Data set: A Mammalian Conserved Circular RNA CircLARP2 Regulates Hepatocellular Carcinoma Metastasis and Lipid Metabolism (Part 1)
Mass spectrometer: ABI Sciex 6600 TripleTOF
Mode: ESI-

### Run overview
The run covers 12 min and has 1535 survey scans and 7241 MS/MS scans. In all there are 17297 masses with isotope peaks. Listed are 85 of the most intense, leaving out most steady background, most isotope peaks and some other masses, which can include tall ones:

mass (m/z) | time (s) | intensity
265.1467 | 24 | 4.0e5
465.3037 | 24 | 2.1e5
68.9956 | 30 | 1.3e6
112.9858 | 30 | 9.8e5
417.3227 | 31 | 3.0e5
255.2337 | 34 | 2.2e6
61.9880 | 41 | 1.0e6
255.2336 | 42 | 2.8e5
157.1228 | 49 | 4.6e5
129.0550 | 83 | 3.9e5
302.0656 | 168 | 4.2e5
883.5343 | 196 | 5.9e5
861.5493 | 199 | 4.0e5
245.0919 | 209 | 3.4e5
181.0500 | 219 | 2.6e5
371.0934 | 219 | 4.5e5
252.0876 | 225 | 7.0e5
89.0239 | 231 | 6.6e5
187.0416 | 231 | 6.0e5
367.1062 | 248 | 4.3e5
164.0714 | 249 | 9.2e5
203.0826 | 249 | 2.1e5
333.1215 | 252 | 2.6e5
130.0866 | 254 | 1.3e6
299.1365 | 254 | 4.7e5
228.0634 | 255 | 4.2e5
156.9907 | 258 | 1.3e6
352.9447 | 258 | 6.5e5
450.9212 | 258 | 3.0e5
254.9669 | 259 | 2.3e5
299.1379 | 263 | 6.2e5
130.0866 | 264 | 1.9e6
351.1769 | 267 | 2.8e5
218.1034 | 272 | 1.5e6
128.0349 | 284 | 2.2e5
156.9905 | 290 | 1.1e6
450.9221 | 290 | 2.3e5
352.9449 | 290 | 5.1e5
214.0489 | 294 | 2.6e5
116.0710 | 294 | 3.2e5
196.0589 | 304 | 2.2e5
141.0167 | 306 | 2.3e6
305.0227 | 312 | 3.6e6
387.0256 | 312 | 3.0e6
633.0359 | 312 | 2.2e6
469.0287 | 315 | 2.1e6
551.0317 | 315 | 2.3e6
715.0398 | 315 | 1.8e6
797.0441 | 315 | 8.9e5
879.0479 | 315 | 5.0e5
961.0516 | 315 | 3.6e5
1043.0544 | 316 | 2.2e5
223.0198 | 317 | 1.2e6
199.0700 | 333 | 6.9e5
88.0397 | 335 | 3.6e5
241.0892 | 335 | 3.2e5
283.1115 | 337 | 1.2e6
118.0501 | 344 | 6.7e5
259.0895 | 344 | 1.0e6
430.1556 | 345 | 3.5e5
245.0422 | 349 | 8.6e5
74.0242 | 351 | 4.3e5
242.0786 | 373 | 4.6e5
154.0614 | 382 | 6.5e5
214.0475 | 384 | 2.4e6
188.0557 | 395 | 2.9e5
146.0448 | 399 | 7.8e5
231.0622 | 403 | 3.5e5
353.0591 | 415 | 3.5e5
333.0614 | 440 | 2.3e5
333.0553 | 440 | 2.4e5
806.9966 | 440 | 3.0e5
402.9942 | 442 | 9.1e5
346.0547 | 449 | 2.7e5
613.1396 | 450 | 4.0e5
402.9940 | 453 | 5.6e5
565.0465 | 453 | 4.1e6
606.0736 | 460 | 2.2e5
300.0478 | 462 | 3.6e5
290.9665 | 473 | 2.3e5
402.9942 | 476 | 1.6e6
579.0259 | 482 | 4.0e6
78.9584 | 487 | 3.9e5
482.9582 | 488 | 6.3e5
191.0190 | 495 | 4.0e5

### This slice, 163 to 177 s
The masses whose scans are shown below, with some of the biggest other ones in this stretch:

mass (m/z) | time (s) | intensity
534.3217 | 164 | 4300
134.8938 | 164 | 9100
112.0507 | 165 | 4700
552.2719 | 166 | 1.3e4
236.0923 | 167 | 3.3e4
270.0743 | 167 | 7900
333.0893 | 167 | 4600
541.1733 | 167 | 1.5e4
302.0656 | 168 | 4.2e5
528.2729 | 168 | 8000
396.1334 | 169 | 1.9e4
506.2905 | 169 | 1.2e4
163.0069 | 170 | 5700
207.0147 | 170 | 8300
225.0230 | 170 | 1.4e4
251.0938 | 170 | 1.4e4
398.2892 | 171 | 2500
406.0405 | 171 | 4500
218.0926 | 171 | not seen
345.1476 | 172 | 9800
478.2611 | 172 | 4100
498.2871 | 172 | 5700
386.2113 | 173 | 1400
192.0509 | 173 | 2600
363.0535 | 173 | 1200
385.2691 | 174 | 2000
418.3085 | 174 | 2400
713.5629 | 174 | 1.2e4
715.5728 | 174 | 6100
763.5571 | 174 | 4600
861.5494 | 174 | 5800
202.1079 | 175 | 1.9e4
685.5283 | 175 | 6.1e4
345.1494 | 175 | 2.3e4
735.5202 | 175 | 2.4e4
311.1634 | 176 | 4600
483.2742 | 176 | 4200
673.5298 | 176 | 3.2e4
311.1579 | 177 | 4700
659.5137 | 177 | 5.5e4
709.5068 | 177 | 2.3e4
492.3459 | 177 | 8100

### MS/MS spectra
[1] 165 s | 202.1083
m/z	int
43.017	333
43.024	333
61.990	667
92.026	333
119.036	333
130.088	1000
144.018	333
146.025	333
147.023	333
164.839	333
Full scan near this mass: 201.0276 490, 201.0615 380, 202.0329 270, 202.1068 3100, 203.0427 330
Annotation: Ion formula probably C9H16NO4-. Much of the strong signal is not assigned to this ion.

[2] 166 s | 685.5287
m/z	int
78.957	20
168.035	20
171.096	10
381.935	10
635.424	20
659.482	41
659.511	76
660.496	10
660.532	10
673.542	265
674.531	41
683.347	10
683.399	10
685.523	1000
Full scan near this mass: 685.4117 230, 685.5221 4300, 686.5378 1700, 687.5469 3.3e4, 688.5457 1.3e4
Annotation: Ion formula probably C38H74N2O6P-. This scan alone may not settle the call.

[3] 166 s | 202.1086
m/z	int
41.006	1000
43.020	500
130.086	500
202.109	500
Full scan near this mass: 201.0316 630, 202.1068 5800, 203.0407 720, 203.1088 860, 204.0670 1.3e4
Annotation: Ion formula probably C9H16NO4-. This scan alone may not settle the call.
Annotated peaks:
  m/z 43.020 C2H3O-
  m/z 130.086 C6H12NO2- (C3H4O2 lost)
  m/z 202.109 C9H16NO4- precursor

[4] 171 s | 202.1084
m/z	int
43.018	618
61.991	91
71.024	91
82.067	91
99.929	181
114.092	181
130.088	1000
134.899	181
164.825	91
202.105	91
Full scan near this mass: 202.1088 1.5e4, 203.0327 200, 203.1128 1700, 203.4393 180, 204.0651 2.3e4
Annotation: Likely formula C9H17NO4 ([M-H]-, ion C9H16NO4-). Likely class: Carboxylic acids and derivatives. This scan alone may not settle the call.
Annotated peaks:
  m/z 43.018 C2H3O-
  m/z 82.067 C5H8N-
  m/z 114.092 C6H12NO- (C3H4O3 lost)
  m/z 130.088 C6H12NO2- (C3H4O2 lost)

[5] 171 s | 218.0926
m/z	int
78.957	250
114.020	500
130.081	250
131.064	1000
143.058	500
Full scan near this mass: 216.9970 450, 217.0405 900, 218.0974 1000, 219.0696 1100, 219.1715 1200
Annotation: Ion formula probably C11H12N3O2-. This scan alone may not settle the call. Much of the strong signal is not assigned to this ion.

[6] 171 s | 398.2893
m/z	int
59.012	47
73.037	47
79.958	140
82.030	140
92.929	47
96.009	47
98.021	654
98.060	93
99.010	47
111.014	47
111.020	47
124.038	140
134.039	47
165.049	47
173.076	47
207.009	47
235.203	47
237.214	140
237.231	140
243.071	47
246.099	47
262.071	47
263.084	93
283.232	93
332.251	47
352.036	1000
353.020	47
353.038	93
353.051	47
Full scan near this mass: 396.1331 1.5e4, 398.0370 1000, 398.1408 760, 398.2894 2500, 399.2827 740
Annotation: Ion formula probably C22H40NO5-. This scan alone may not settle the call. Much of the strong signal is not assigned to this ion.

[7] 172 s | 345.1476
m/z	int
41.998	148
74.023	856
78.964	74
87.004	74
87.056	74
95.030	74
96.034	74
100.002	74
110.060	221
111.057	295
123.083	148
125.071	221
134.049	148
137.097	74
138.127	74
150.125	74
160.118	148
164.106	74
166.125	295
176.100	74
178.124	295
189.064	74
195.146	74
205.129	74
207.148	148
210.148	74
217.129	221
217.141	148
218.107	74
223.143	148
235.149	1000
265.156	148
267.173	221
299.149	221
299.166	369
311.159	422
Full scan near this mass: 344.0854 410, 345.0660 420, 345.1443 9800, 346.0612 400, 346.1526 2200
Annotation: Losses from the precursor: H2S to 311.159. By mass alone: 166.125 C10H16NO-, 111.057 C5H7N2O-, 87.056 C3H7N2O-, 74.023 C2H4NO2-. Possible markers: 74.023 (glycinate). No formula scored well. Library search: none.

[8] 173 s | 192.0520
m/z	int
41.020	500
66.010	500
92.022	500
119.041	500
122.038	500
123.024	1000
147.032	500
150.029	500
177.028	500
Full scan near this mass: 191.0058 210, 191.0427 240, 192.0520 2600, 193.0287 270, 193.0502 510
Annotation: Likely formula C7H7N5O2 ([M-H]-, ion C7H6N5O2-). Much of the strong signal is not assigned to this ion.

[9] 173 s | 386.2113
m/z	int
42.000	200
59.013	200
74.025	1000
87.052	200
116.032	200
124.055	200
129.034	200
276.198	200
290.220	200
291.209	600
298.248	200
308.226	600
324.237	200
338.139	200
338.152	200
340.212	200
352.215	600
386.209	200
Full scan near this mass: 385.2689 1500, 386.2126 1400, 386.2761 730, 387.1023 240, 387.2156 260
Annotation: Ion formula probably C18H32N3O4S-. This scan alone may not settle the call. The spectrum may be mixed.

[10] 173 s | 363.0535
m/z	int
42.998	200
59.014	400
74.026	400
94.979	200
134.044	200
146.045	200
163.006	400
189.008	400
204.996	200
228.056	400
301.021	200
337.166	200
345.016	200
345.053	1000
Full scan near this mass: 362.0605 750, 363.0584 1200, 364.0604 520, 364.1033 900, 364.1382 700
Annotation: By mass alone: 74.026 C2H4NO2-, 59.014 C2H3O2-. Possible markers: 74.026 (glycinate). No formula scored well. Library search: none.

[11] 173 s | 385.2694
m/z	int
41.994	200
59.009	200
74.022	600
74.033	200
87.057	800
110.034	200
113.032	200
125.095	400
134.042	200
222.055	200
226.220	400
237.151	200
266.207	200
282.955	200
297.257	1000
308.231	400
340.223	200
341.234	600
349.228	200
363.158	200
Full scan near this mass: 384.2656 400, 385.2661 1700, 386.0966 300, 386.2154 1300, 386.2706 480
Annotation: Ion formula probably C20H37N2O5-. This scan alone may not settle the call.

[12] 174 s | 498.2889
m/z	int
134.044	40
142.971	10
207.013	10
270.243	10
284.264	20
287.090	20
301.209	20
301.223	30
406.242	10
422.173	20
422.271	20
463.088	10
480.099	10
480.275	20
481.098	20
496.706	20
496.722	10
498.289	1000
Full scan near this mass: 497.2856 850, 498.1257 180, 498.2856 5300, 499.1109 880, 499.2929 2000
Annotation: Ion formula probably C26H44NO6S-.

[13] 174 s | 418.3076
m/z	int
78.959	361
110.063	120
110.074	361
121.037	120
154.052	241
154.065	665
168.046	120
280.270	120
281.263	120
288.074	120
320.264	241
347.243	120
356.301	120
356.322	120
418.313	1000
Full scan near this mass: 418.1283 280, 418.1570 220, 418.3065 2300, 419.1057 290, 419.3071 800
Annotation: Formula candidates: C22H45NO4P- 0.17. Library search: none.

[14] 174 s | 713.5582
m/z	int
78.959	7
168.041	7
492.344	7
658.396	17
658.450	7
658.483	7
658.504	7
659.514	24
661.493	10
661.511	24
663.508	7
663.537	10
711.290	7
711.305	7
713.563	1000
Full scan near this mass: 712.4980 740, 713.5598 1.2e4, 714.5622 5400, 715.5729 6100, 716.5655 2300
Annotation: Ion formula probably C40H78N2O6P-. This ion alone may not settle the call.

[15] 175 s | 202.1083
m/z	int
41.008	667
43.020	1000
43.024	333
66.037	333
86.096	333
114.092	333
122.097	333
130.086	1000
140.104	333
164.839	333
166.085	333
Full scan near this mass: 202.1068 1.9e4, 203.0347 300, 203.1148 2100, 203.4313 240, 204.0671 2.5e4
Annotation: Likely formula C9H17NO4 ([M-H]-, ion C9H16NO4-). Likely class: Carboxylic acids and derivatives. This scan alone may not settle the call.
Annotated peaks:
  m/z 43.020 C2H3O-
  m/z 114.092 C6H12NO- (C3H4O3 lost)
  m/z 122.097 C8H12N- (CH4O4 lost)
  m/z 130.086 C6H12NO2- (C3H4O2 lost)

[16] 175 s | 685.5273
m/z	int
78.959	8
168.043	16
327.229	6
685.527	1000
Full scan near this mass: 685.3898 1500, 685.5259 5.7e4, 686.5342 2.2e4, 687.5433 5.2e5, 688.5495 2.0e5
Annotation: Likely the lipid SM 33:2;O2 (C38H75N2O6P, [M-H]-).
Annotated peaks:
  m/z 78.959 O3P-
  m/z 168.043 C4H11NO4P-
  m/z 685.527 C38H74N2O6P- precursor

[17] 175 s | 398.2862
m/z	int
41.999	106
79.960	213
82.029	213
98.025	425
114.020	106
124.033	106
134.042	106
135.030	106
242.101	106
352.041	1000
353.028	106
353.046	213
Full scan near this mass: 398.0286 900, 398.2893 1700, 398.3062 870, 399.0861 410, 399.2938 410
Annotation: By mass alone: 114.020 C4H4NO3-, 98.025 C4H4NO2-. No formula scored well. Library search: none. The spectrum may be mixed.

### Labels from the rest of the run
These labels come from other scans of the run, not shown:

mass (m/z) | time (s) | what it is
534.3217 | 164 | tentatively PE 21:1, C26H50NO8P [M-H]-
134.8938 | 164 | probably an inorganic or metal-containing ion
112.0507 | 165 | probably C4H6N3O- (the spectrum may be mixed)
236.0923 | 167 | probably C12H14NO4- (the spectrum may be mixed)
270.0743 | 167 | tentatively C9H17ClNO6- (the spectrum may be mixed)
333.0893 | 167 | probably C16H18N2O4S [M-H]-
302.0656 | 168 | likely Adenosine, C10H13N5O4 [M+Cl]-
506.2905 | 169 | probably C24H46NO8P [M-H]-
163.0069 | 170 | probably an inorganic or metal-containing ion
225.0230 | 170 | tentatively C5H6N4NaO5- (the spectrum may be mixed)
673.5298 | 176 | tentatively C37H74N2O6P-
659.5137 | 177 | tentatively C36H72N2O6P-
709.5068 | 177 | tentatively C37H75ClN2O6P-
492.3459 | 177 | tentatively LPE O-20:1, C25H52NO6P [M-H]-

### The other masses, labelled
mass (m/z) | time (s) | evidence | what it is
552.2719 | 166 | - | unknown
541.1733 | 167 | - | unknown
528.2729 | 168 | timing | probably [M+Na-2H]- of the molecule that gives 506.2905 (C24H46NO8P)
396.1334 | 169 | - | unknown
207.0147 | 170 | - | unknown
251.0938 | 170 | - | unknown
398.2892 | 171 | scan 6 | tentatively C22H40NO5- (the spectrum may be mixed)
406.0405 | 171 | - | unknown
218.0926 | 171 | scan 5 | tentatively C11H12N3O2- (the spectrum may be mixed) (not in the survey scan, so doubtful)
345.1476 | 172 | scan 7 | unknown
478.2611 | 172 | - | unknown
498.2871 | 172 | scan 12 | tentatively C26H44NO6S-
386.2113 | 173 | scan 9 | tentatively C18H32N3O4S- (the spectrum may be mixed)
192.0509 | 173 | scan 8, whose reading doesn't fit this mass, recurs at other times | unknown (perhaps background, or a peak's tail)
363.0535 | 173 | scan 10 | unknown
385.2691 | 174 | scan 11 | tentatively C20H37N2O5-
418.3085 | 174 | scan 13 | unknown
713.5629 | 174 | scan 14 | tentatively C40H78N2O6P-
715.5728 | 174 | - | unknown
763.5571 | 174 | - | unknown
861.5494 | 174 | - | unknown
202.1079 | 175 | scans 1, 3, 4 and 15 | probably C9H17NO4 [M-H]-
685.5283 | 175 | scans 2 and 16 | likely SM 33:2;O2, C38H75N2O6P [M-H]-
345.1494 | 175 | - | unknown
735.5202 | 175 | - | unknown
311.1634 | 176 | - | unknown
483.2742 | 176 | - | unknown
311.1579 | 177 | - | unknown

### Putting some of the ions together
- At 169 s, 2 masses probably come from one molecule, C24H46NO8P: 506.2905 [M-H]- and 528.2729 [M+Na-2H]-.